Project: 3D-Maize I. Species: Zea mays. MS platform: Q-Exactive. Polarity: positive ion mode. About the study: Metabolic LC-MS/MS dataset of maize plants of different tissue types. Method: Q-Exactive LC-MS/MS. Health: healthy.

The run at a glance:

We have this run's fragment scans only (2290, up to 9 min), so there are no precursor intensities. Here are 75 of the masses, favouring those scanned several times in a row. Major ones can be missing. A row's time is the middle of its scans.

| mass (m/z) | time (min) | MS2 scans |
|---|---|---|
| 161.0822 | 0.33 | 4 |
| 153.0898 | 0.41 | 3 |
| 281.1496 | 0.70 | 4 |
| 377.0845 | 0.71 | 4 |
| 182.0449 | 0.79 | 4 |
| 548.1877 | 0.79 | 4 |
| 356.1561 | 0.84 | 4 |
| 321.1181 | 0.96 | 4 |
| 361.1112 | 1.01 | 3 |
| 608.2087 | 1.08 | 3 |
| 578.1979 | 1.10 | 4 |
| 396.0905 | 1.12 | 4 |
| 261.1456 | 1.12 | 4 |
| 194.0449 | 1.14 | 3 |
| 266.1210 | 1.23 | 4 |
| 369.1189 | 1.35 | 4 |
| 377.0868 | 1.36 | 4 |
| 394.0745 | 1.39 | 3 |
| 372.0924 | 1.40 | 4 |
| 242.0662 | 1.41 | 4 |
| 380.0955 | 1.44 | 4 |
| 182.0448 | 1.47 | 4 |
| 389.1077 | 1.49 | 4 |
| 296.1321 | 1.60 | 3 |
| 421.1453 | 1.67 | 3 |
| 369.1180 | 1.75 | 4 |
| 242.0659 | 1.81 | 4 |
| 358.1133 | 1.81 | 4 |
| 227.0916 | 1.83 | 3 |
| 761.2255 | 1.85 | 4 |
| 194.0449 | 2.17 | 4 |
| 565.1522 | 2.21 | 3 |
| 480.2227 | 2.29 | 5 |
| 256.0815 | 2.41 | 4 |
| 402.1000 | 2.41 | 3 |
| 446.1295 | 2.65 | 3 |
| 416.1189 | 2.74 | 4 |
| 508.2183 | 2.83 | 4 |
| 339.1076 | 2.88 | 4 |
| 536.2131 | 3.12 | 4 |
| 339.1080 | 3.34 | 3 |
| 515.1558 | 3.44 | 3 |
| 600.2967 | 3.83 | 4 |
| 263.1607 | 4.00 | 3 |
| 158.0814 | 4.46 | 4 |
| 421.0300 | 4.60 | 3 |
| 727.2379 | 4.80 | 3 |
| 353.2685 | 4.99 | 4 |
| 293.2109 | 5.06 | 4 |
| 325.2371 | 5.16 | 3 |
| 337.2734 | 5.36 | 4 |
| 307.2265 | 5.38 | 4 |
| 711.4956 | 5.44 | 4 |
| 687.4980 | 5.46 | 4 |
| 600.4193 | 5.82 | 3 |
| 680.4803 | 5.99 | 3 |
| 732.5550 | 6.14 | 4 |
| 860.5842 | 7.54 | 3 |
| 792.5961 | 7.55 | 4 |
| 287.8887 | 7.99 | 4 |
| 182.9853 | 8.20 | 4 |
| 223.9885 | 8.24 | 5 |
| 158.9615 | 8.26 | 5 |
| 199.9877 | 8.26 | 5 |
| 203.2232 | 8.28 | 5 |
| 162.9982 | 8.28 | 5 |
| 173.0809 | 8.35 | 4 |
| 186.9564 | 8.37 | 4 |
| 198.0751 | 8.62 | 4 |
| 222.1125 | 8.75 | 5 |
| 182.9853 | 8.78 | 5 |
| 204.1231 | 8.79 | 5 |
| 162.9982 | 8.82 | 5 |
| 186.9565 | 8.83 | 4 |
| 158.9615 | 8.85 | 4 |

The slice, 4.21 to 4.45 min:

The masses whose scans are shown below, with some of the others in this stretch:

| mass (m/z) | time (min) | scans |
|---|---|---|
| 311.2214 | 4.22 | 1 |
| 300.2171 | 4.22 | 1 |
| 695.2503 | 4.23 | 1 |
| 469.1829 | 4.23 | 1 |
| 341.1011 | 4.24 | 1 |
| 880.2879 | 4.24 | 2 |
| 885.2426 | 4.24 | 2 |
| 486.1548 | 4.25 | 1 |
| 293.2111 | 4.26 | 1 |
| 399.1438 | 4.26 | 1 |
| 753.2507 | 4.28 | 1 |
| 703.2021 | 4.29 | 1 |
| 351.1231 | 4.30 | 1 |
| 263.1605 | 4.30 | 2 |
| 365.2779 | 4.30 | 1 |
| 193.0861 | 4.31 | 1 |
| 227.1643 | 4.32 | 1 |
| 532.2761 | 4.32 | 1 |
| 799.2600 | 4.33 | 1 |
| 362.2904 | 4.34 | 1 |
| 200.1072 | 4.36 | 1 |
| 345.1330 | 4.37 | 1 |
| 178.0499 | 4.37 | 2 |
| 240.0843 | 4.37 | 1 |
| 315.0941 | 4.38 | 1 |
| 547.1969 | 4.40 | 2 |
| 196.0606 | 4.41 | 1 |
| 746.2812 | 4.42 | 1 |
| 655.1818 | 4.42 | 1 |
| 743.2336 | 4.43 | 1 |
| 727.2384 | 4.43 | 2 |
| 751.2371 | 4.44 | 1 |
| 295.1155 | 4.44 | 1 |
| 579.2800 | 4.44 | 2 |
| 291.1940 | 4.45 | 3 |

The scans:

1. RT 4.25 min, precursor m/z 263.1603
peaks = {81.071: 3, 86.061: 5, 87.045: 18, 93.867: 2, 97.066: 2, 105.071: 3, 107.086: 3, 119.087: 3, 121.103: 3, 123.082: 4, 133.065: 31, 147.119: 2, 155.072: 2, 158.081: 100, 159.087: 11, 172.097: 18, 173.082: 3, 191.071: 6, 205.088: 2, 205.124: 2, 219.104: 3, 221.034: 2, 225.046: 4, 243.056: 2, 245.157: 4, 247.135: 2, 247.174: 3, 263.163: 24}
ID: Best ion formula, uncertain: C11H23N2O5+. A better scan would help confirm this.
Peaks:
263.163: C11H23N2O5+ (precursor)
172.097: C8H14NO3+
158.081: C7H12NO3+
133.065: C9H9O+
87.045: C4H7O2+

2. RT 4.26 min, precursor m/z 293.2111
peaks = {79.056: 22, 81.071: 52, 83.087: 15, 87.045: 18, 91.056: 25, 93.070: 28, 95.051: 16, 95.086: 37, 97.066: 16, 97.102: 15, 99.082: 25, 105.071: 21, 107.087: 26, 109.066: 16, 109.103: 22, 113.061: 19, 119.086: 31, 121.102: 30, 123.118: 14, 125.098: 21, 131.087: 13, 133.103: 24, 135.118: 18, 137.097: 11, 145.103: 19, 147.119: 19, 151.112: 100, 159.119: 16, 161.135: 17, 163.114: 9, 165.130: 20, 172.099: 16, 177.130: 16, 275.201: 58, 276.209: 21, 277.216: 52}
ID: Precursor loses H2O to 275.201. Low-mass fragments fit 151.112 C10H15O+, 137.097 C9H13O+, 121.102 C9H13+, 119.086 C9H11+, 95.086 C7H11+, 93.070 C7H9+.

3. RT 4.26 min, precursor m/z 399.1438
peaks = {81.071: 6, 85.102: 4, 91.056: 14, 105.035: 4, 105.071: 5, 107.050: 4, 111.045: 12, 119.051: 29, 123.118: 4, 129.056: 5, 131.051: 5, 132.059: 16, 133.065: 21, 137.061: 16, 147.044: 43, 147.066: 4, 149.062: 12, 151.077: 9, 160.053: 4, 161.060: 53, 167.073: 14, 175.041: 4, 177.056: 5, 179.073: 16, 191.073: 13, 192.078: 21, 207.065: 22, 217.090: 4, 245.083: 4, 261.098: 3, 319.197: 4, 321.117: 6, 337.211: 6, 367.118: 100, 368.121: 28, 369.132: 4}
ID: Likely formula C22H22O7 ([M+H]+, ion C22H23O7+).
Peaks:
367.118: C21H19O6+
207.065: C11H11O4+
192.078: C11H12O3+•
161.060: C10H9O2+
151.077: C9H11O2+
147.066: C6H11O4+
147.044: C9H7O2+
133.065: C9H9O+
105.071: C8H9+
81.071: C6H9+

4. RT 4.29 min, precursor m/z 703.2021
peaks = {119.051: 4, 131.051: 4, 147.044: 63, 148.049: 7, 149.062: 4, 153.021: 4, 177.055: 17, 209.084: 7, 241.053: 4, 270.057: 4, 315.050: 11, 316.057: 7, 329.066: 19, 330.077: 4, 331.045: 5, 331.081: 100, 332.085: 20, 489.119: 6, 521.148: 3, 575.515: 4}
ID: Best ion formula, uncertain: C37H35O14+.
Peaks:
489.119: C27H21O9+
331.081: C17H15O7+
331.045: C16H11O8+
329.066: C17H13O7+
315.050: C16H11O7+
177.055: C10H9O3+
147.044: C9H7O2+

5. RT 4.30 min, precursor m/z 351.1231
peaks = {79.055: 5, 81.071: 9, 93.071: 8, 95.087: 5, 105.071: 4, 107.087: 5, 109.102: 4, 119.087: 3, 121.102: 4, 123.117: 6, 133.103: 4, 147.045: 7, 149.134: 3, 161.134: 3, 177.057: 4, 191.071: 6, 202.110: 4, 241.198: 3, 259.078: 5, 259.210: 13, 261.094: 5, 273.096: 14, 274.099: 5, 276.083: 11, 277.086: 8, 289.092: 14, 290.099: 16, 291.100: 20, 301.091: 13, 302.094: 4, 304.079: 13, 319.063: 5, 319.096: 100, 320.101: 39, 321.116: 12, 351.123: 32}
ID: The ion is C21H19O5+. Another ion of the same compound would help confirm this.

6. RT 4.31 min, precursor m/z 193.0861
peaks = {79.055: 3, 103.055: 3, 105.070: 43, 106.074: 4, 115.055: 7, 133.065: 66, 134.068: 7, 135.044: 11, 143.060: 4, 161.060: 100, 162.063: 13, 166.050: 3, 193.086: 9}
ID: Neutral formula C11H14O4 ([M+H-H2O]+); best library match Sinapyl alcohol, SMILES COc1cc(C=CCO)cc(OC)c1O. Compound class: Benzenoids / Phenols.
Peaks:
193.086: C11H13O3+ (precursor)
161.060: C10H9O2+
135.044: C8H7O2+
133.065: C9H9O+
115.055: C9H7+
105.070: C8H9+
103.055: C8H7+
79.055: C6H7+

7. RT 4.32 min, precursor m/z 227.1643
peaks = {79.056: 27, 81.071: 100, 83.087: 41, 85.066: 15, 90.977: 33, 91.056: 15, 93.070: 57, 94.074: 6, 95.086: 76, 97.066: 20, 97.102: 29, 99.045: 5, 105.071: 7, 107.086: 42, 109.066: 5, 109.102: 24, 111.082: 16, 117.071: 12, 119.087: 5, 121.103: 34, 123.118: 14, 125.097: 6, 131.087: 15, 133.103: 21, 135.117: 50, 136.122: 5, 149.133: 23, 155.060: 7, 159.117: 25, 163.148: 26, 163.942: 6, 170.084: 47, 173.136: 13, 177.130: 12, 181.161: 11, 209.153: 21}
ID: The ion is C13H23O3+.
Peaks:
209.153: C13H21O2+
163.148: C12H19+
159.117: C12H15+
149.133: C11H17+
135.117: C10H15+
125.097: C8H13O+
119.087: C9H11+
109.102: C8H13+
107.086: C8H11+
105.071: C8H9+
97.102: C7H13+
95.086: C7H11+
93.070: C7H9+
81.071: C6H9+

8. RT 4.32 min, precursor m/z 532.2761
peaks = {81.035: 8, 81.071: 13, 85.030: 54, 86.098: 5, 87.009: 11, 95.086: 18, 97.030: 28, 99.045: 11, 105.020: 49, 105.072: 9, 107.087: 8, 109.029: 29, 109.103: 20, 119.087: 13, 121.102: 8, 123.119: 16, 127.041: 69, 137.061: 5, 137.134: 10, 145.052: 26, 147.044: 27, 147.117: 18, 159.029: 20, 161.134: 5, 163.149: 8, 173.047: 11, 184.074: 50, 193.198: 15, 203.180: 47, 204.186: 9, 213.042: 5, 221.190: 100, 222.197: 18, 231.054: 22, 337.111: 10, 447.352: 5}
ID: Low-mass fragments fit 163.149 C12H19+, 147.117 C11H15+, 145.052 C7H5N4+, 137.061 C8H9O2+, 109.029 C6H5O2+, 95.086 C7H11+.

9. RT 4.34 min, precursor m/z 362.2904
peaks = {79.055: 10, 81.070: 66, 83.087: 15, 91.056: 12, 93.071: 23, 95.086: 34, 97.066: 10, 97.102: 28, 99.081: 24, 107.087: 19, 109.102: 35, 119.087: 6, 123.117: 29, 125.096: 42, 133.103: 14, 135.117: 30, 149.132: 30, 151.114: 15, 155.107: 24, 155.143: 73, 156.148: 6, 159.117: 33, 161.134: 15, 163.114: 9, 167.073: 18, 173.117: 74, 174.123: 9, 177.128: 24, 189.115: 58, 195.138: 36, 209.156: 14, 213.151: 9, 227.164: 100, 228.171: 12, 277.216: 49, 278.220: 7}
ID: The ion is C19H40NO5+. Class: Fatty Acyls.
Peaks:
277.216: C18H29O2+
195.138: C12H19O2+
177.128: C12H17O+
173.117: C9H17O3+
159.117: C12H15+
155.143: C10H19O+
155.107: C9H15O2+
149.132: C11H17+
135.117: C10H15+
125.096: C8H13O+
123.117: C9H15+
119.087: C9H11+
109.102: C8H13+
99.081: C6H11O+
97.102: C7H13+
95.086: C7H11+
93.071: C7H9+
81.070: C6H9+
79.055: C6H7+

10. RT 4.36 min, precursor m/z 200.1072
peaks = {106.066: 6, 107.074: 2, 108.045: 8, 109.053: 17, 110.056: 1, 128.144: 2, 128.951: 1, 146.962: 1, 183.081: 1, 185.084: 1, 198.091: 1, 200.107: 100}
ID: Likely formula C13H13NO ([M+H]+, ion C13H14NO+). Class: Benzene and substituted derivatives.
Peaks:
200.107: C13H14NO+ (precursor)
183.081: C13H11O+
109.053: C6H7NO+•
108.045: C6H6NO+
107.074: C7H9N+•
106.066: C7H8N+
Structure candidates for C13H13NO [M+H]+, most likely first:
p-(p-Toluidino)phenol, Cc1ccc(Nc2ccc(O)cc2)cc1, p=0.16
4-(2-methylanilino)phenol, Cc1ccccc1Nc1ccc(O)cc1, p=0.03
something else, p=0.81

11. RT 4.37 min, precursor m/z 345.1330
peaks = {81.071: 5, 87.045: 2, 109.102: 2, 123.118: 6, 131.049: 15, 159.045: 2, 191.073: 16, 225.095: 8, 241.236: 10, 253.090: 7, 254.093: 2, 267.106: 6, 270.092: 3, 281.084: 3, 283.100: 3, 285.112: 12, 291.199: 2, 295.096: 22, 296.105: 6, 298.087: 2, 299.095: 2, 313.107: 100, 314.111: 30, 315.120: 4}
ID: Precursor loses CH4O to 313.107, C2H4O2 to 285.112.

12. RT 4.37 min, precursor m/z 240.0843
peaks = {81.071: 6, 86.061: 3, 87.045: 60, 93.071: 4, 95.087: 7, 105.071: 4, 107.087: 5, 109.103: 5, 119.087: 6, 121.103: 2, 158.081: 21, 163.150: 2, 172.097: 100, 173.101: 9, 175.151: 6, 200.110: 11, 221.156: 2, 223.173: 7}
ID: Likely formula C9H15NO5 ([M+Na]+, ion C9H15NNaO5+). Class: Carboxylic acids and derivatives. Another ion of the same compound would help confirm this.
Peaks:
172.097: C8H14NO3+
158.081: C7H12NO3+
93.071: C7H9+
87.045: C4H7O2+

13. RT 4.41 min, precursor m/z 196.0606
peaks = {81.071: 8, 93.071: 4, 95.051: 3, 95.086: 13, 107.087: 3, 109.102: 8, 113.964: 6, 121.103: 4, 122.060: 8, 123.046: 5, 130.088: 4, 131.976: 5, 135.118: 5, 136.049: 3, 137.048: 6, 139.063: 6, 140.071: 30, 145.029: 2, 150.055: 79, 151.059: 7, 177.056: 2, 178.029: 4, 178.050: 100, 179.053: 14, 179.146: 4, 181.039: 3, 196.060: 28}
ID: Likely formula C9H9NO4 ([M+H]+, ion C9H10NO4+).
Peaks:
196.060: C9H10NO4+ (precursor)
178.050: C9H8NO3+
150.055: C8H8NO2+
140.071: C7H10NO2+
122.060: C7H8NO+
Structure candidates for C9H9NO4 [M+H]+, most likely first:
2-Hydroxy-7-methoxy-2H-1,4-benzoxazin-3(4H)-one, COc1ccc2c(c1)OC(O)C(=O)N2, p=0.42
something else, p=0.58

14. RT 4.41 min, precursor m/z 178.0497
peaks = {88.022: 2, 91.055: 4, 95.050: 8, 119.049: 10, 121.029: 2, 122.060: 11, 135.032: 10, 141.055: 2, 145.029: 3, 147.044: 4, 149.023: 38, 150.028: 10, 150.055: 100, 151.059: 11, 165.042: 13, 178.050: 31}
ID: The ion is C9H8NO3+.
Peaks:
178.050: C9H8NO3+ (precursor)
165.042: C8H7NO3+•
150.055: C8H8NO2+
149.023: C8H5O3+
122.060: C7H8NO+
119.049: C8H7O+
95.050: C6H7O+

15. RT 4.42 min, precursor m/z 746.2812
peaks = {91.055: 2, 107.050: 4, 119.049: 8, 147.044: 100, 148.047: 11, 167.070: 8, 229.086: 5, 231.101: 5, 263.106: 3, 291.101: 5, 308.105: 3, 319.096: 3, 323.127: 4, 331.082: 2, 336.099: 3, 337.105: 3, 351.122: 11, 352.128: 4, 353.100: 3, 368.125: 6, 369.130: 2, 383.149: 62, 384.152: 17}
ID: Likely formula C40H40O13 ([M+NH4]+, ion C40H44NO13+).
Peaks:
383.149: C22H23O6+
351.122: C21H19O5+
291.101: C19H15O3+
231.101: C14H15O3+
229.086: C14H13O3+
167.070: C9H11O3+
147.044: C9H7O2+
119.049: C8H7O+
107.050: C7H7O+

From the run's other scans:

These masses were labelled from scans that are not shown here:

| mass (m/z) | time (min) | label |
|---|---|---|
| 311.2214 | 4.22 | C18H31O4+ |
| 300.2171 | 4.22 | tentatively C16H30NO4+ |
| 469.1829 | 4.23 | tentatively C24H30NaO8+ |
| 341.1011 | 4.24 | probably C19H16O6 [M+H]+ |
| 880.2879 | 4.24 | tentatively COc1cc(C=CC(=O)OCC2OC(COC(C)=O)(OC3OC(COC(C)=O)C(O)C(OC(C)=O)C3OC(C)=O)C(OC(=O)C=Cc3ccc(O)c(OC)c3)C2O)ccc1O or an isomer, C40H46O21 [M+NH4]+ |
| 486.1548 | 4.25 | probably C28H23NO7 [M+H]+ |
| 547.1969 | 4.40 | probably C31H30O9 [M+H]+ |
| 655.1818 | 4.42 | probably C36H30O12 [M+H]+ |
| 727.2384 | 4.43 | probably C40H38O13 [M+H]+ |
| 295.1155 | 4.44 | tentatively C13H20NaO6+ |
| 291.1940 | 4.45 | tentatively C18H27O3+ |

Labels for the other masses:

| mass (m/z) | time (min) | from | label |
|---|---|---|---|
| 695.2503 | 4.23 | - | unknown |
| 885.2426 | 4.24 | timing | probably [M+Na]+ of the molecule that gives 880.2879 (C40H46O21) |
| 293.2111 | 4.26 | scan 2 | unknown |
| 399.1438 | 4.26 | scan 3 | probably C22H22O7 [M+H]+ |
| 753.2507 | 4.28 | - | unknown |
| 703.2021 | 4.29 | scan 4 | tentatively C37H35O14+ |
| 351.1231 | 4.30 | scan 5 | probably C21H19O5+ |
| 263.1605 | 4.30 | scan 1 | tentatively C11H23N2O5+ |
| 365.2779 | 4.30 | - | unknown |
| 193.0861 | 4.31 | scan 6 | putatively Sinapyl alcohol, C11H14O4 [M+H-H2O]+ |
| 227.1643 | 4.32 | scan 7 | C13H23O3+ |
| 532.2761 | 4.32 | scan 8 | unknown |
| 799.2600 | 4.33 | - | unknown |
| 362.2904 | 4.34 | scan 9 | C19H40NO5+ |
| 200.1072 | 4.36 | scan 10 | probably C13H13NO [M+H]+ |
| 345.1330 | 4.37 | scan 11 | unknown |
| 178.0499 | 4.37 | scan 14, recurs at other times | C9H8NO3+ (perhaps background, or a peak's tail) |
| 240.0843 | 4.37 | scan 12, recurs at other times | probably C9H15NO5 [M+Na]+ (perhaps background, or a peak's tail) |
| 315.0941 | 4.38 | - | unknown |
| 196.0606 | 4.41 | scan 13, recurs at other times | probably C9H9NO4 [M+H]+ (perhaps background, or a peak's tail) |
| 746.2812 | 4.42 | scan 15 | probably C40H40O13 [M+NH4]+ |
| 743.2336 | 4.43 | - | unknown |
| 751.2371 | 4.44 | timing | probably [M+Na]+ of the molecule that gives 746.2812 (C40H40O13) |
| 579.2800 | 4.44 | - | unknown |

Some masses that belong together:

- At 4.24 min, 2 masses probably come from one molecule, tentatively COc1cc(C=CC(=O)OCC2OC(COC(C)=O)(OC3OC(COC(C)=O)C(O)C(OC(C)=O)C3OC(C)=O)C(OC(=O)C=Cc3ccc(O)c(OC)c3)C2O)ccc1O or an isomer (C40H46O21): 880.2879 [M+NH4]+ and 885.2426 [M+Na]+.
- At 4.42 min, 2 masses probably come from one molecule, C40H40O13: 746.2812 [M+NH4]+ and 751.2371 [M+Na]+.